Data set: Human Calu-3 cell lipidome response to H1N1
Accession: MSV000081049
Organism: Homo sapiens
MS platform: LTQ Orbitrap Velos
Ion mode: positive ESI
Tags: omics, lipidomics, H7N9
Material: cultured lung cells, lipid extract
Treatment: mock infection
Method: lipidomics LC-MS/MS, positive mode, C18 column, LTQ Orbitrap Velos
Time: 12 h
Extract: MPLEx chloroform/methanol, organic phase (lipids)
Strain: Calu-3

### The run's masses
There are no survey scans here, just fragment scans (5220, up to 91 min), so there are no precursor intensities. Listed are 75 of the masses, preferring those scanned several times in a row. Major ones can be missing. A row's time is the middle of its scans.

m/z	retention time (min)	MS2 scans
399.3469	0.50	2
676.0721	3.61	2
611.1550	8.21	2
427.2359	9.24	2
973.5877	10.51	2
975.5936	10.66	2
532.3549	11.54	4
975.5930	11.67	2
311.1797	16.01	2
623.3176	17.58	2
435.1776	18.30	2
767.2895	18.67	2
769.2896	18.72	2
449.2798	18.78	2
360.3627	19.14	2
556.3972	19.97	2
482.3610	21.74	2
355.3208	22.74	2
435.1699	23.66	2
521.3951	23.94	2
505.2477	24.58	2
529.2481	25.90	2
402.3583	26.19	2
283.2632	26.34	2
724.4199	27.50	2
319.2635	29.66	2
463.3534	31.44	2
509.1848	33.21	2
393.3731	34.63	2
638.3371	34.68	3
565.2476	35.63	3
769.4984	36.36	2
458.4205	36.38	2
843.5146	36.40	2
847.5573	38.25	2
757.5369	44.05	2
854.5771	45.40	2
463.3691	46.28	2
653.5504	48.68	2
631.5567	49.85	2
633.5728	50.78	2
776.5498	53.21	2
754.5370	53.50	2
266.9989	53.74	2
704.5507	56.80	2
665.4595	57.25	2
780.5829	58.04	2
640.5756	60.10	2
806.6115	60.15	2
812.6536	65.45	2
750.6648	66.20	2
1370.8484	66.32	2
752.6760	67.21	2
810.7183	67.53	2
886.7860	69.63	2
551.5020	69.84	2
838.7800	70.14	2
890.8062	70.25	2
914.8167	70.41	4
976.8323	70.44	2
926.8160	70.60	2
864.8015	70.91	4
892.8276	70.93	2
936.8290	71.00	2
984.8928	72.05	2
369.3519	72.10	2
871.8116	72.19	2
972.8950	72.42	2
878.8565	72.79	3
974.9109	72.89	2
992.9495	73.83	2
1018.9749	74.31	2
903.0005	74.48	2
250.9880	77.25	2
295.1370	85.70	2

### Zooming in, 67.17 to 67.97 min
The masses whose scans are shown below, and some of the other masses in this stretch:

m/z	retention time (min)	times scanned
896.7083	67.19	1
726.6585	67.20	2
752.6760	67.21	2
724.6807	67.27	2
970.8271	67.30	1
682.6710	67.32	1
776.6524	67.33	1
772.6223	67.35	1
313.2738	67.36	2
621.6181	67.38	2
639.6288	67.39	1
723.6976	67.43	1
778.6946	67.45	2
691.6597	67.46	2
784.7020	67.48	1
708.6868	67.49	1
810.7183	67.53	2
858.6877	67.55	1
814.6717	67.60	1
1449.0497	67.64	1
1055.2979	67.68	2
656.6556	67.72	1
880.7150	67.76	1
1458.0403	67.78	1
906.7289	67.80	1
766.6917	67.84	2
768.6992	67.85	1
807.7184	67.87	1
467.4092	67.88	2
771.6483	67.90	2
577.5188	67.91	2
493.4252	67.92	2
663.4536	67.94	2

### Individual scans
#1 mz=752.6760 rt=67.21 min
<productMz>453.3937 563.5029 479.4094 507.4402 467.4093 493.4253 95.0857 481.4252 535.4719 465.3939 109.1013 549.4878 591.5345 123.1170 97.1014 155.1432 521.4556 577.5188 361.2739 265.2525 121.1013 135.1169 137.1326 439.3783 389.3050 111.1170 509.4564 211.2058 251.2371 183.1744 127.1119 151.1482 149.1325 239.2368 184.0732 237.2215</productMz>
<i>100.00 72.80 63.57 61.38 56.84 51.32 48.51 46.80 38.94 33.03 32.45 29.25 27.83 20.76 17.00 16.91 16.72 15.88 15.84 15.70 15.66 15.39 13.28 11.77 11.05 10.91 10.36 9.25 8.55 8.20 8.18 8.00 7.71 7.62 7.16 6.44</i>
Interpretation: Level 3: TG 43:1 | C46H86O6 | [M+NH4]+.
Assigned peaks: 95.0857 C7H11+; 97.1014 C7H13+; 109.1013 C8H13+; 111.1170 C8H15+; 121.1013 C9H13+; 123.1170 C9H15+; 127.1119 C8H15O+; 135.1169 C10H15+; 137.1326 C10H17+; 149.1325 C11H17+; 151.1482 C11H19+; 155.1432 C10H19O+; 183.1744 C12H23O+; 211.2058 C14H27O+; 237.2215 C16H29O+; 239.2368 C16H31O+; 251.2371 C17H31O+; 265.2525 C18H33O+; 361.2739 C23H37O3+; 389.3050 C25H41O3+; 439.3783 C27H51O4+; 453.3937 C28H53O4+; 465.3939 C29H53O4+; 467.4093 C29H55O4+; 479.4094 C30H55O4+; 481.4252 C30H57O4+; 493.4253 C31H57O4+; 507.4402 C32H59O4+; 509.4564 C32H61O4+; 521.4556 C33H61O4+; 535.4719 C34H63O4+; 549.4878 C35H65O4+; 563.5029 C36H67O4+ (C10H23NO2 lost); 577.5188 C37H69O4+ (C9H21NO2 lost); 591.5345 C38H71O4+ (C8H19NO2 lost)

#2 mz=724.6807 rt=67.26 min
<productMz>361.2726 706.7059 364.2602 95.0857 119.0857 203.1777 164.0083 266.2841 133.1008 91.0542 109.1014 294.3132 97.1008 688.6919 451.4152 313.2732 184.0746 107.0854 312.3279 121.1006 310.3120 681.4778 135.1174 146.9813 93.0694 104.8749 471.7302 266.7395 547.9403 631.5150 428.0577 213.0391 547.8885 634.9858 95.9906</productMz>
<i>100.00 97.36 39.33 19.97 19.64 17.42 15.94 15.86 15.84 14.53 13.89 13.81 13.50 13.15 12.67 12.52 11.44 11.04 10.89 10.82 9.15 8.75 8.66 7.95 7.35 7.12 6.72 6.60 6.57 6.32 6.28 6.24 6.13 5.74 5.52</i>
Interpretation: Ion formula probably C45H90NO5+.
Assigned peaks: 91.0542 C7H7+; 93.0694 C7H9+; 95.0857 C7H11+; 97.1008 C7H13+; 107.0854 C8H11+; 109.1014 C8H13+; 119.0857 C9H11+; 121.1006 C9H13+; 133.1008 C10H13+; 135.1174 C10H15+; 266.2841 C18H36N+; 313.2732 C19H37O3+; 361.2726 C23H37O3+; 451.4152 C29H55O3+

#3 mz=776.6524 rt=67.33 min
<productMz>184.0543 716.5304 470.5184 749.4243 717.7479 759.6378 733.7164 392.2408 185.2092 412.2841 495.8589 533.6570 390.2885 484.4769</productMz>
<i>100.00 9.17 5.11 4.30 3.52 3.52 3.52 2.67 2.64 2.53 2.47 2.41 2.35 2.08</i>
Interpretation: Ion formula probably C44H91NO7P+. Some main peaks are unassigned, so the spectrum may be mixed.

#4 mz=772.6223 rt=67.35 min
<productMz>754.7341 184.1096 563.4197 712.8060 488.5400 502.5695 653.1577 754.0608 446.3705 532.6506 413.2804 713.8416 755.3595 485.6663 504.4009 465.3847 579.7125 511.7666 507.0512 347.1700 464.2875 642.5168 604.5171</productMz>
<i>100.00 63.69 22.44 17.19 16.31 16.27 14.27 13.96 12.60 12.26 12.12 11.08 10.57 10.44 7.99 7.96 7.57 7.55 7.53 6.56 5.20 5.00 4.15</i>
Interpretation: Ion formula probably C44H87NO7P+. This scan alone may not settle the call.

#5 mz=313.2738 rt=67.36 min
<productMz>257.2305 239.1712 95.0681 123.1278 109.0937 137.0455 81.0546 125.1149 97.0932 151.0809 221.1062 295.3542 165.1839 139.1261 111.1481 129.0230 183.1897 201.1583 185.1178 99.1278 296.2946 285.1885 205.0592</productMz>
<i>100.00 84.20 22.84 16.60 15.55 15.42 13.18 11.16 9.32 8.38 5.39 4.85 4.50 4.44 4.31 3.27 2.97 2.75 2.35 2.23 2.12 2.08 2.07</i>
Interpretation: Composition C19H37O3+; not identified further. This scan alone may not settle the call. Some main peaks are unassigned, so the spectrum may be mixed.

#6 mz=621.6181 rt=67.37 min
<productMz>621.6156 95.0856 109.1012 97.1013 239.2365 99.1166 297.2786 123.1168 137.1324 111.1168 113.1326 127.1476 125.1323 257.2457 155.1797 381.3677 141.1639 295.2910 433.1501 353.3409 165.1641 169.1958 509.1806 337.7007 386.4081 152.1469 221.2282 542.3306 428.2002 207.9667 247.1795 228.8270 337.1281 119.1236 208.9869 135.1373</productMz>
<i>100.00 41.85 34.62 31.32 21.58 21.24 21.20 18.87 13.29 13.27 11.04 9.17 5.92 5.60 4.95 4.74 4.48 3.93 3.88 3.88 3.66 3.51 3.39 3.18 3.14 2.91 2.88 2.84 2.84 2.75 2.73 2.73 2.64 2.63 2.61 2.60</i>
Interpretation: Formula candidates: C41H81O3+ 0.76. The first would be C41H80O3 as [M+H]+. If C41H81O3+: assigned product ions: 353.3409 C23H45O2+, 297.2786 C19H37O2+, 239.2365 C16H31O+, 169.1958 C12H25+, 165.1641 C12H21+, 155.1797 C11H23+, 141.1639 C10H21+, 137.1324 C10H17+, 127.1476 C9H19+, 125.1323 C9H17+, 123.1168 C9H15+, 113.1326 C8H17+, 111.1168 C8H15+, 109.1012 C8H13+, 99.1166 C7H15+, 97.1013 C7H13+, 95.0856 C7H11+.

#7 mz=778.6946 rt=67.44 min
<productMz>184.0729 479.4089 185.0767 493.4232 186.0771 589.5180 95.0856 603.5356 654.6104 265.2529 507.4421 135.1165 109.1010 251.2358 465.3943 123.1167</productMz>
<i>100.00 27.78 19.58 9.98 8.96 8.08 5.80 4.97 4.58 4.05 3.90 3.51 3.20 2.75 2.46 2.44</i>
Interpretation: triacylglycerol; TG 45:2; C48H88O6; [M+NH4]+.
Assigned peaks: 95.0856 C7H11+; 265.2529 C18H33O+; 479.4089 C30H55O4+; 493.4232 C31H57O4+; 589.5180 C38H69O4+ (C10H23NO2 lost); 603.5356 C39H71O4+ (C9H21NO2 lost)

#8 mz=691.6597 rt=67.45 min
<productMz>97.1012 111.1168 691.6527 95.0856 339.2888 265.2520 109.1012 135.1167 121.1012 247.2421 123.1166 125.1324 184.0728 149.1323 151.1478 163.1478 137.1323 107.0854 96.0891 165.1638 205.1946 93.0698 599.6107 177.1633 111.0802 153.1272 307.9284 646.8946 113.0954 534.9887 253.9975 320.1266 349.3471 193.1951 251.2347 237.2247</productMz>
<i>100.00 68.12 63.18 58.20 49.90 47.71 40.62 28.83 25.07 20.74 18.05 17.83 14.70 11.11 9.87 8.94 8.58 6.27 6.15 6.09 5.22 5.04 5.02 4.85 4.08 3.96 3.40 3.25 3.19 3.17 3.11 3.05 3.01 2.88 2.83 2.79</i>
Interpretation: Formula candidates: C45H87O4+ 0.87. The first would be C45H86O4 as [M+H]+. If C45H87O4+: fragment formulas: 599.6107 C42H79O+, 339.2888 C21H39O3+, 265.2520 C18H33O+, 247.2421 C18H31+, 205.1946 C15H25+, 177.1633 C13H21+, 165.1638 C12H21+, 163.1478 C12H19+, 151.1478 C11H19+, 149.1323 C11H17+, 137.1323 C10H17+, 135.1167 C10H15+, 125.1324 C9H17+, 123.1166 C9H15+, 121.1012 C9H13+, 111.1168 C8H15+, 111.0802 C7H11O+, 109.1012 C8H13+, 107.0854 C8H11+, 97.1012 C7H13+, 95.0856 C7H11+, 93.0698 C7H9+.

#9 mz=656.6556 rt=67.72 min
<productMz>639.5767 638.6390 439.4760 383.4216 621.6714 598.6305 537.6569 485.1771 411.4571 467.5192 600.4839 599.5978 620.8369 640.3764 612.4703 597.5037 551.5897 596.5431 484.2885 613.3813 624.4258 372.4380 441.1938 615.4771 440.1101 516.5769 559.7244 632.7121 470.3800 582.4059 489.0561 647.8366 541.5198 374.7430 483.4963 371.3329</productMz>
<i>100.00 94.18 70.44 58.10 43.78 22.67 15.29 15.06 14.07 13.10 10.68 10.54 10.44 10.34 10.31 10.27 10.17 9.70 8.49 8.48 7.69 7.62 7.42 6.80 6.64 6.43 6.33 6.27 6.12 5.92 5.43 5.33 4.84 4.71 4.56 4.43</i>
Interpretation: Ion formula probably C41H86NO4+.

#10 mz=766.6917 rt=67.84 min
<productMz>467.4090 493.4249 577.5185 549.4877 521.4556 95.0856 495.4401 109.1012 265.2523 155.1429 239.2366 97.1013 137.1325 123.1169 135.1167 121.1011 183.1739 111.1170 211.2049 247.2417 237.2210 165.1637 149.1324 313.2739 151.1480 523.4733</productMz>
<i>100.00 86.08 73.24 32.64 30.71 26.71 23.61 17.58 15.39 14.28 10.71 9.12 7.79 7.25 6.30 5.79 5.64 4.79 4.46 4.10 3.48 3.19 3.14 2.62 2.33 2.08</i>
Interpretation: Level 3: TG 44:1 | C47H88O6 | [M+NH4]+.
Assigned peaks: 95.0856 C7H11+; 97.1013 C7H13+; 109.1012 C8H13+; 111.1170 C8H15+; 121.1011 C9H13+; 123.1169 C9H15+; 135.1167 C10H15+; 137.1325 C10H17+; 155.1429 C10H19O+; 183.1739 C12H23O+; 211.2049 C14H27O+; 239.2366 C16H31O+; 247.2417 C18H31+; 265.2523 C18H33O+; 467.4090 C29H55O4+; 493.4249 C31H57O4+; 495.4401 C31H59O4+; 521.4556 C33H61O4+; 549.4877 C35H65O4+; 577.5185 C37H69O4+ (C10H23NO2 lost)

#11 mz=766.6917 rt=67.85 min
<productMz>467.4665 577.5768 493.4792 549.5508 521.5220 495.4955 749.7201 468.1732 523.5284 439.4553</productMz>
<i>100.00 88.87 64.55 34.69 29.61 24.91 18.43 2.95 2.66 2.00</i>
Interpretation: Composition C47H92NO6+; not identified further. This scan alone may not settle the call.

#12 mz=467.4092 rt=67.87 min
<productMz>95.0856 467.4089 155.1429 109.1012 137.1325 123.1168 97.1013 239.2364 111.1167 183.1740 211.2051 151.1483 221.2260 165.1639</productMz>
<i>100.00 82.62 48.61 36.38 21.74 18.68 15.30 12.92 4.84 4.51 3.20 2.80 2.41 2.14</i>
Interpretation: Ion formula probably C29H55O4+. Likely class: Glycerolipids.
Assigned peaks: 95.0856 C7H11+; 97.1013 C7H13+; 109.1012 C8H13+; 111.1167 C8H15+; 123.1168 C9H15+; 137.1325 C10H17+; 155.1429 C10H19O+; 183.1740 C12H23O+; 239.2364 C16H31O+; 467.4089 C29H55O4+ precursor

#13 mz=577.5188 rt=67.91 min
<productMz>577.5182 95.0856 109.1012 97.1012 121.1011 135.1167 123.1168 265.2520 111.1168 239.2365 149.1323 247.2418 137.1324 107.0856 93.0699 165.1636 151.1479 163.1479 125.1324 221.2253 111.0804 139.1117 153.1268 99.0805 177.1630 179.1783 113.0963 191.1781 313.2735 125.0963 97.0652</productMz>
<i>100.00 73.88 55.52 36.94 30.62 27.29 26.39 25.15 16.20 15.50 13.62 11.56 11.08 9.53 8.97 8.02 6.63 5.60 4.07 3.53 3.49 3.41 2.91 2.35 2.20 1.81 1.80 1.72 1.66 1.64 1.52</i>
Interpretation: Composition C37H69O4+; not identified further. Likely class: Glycerolipids.
Assigned peaks: 93.0699 C7H9+; 95.0856 C7H11+; 97.1012 C7H13+; 107.0856 C8H11+; 109.1012 C8H13+; 111.0804 C7H11O+; 111.1168 C8H15+; 121.1011 C9H13+; 123.1168 C9H15+; 125.1324 C9H17+; 135.1167 C10H15+; 137.1324 C10H17+; 139.1117 C9H15O+; 149.1323 C11H17+; 151.1479 C11H19+; 163.1479 C12H19+; 165.1636 C12H21+; 221.2253 C16H29+; 239.2365 C16H31O+; 247.2418 C18H31+; 265.2520 C18H33O+; 577.5182 C37H69O4+ precursor

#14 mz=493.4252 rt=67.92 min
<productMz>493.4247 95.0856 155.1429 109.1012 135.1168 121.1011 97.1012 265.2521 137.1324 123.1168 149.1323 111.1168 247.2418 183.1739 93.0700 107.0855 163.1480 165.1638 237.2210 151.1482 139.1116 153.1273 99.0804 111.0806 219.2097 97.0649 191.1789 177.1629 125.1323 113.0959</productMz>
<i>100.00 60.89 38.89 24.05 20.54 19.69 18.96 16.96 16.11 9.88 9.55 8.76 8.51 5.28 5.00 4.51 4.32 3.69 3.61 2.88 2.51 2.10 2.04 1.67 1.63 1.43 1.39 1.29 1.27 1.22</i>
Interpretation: Composition C31H57O4+; not identified further. Likely class: Glycerolipids.
Assigned peaks: 93.0700 C7H9+; 95.0856 C7H11+; 97.1012 C7H13+; 107.0855 C8H11+; 109.1012 C8H13+; 111.1168 C8H15+; 121.1011 C9H13+; 123.1168 C9H15+; 135.1168 C10H15+; 137.1324 C10H17+; 139.1116 C9H15O+; 149.1323 C11H17+; 151.1482 C11H19+; 155.1429 C10H19O+; 163.1480 C12H19+; 165.1638 C12H21+; 183.1739 C12H23O+; 237.2210 C16H29O+; 247.2418 C18H31+; 265.2521 C18H33O+; 493.4247 C31H57O4+ precursor

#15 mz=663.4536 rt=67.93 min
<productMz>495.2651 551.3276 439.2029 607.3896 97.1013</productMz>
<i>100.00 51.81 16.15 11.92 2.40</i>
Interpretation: Level 2: Tris(2,4-di-tert-butylphenyl)phosphate | C42H63O4P | [M+H]+ | CC(C)(C)c1ccc(OP(=O)(Oc2ccc(C(C)(C)C)cc2C(C)(C)C)Oc2ccc(C(C)(C)C)cc2C(C)(C)C)c(C(C)(C)C)c1. Class: Organic acids and derivatives > Organic phosphoric acids and derivatives.
Assigned peaks: 439.2029 C26H32O4P+; 495.2651 C30H40O4P+ (C12H24 lost); 551.3276 C34H48O4P+ (C8H16 lost); 607.3896 C38H56O4P+ (C4H8 lost)

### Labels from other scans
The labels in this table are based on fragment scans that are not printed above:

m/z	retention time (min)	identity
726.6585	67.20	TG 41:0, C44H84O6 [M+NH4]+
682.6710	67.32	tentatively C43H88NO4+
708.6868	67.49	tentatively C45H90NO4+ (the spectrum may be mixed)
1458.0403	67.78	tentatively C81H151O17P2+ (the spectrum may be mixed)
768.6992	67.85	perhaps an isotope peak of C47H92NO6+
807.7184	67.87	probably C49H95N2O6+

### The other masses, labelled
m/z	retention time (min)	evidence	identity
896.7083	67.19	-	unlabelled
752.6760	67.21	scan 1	TG 43:1, C46H86O6 [M+NH4]+
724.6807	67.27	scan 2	tentatively C45H90NO5+
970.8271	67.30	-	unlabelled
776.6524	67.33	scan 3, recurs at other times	tentatively C44H91NO7P+ (the spectrum may be mixed) (perhaps background, or a peak's tail)
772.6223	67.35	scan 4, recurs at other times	tentatively C44H87NO7P+ (perhaps background, or a peak's tail)
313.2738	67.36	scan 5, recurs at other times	probably C19H37O3+ (the spectrum may be mixed) (perhaps background, or a peak's tail)
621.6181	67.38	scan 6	unlabelled
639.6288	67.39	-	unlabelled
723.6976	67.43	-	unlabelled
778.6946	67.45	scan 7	TG 45:2, C48H88O6 [M+NH4]+
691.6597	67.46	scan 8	unlabelled
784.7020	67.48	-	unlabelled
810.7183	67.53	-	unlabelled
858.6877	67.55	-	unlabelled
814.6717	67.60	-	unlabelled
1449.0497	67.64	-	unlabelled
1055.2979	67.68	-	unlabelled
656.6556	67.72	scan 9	tentatively C41H86NO4+
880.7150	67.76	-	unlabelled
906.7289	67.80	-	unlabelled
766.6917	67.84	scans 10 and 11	TG 44:1, C47H88O6 [M+NH4]+
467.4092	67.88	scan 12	tentatively C29H55O4+
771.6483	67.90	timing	probably [M+Na]+ of the molecule that gives 766.6917 (TG 44:1)
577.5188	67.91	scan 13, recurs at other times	C37H69O4+ (perhaps background, or a peak's tail)
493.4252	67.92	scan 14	C31H57O4+
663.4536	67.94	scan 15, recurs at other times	putatively Tris(2,4-di-tert-butylphenyl)phosphate, C42H63O4P [M+H]+, usually a lab contaminant (perhaps background, or a peak's tail)

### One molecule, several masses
- At 67.84 min, 2 masses probably come from one molecule, TG 44:1 (C47H88O6): 766.6917 [M+NH4]+ and 771.6483 [M+Na]+.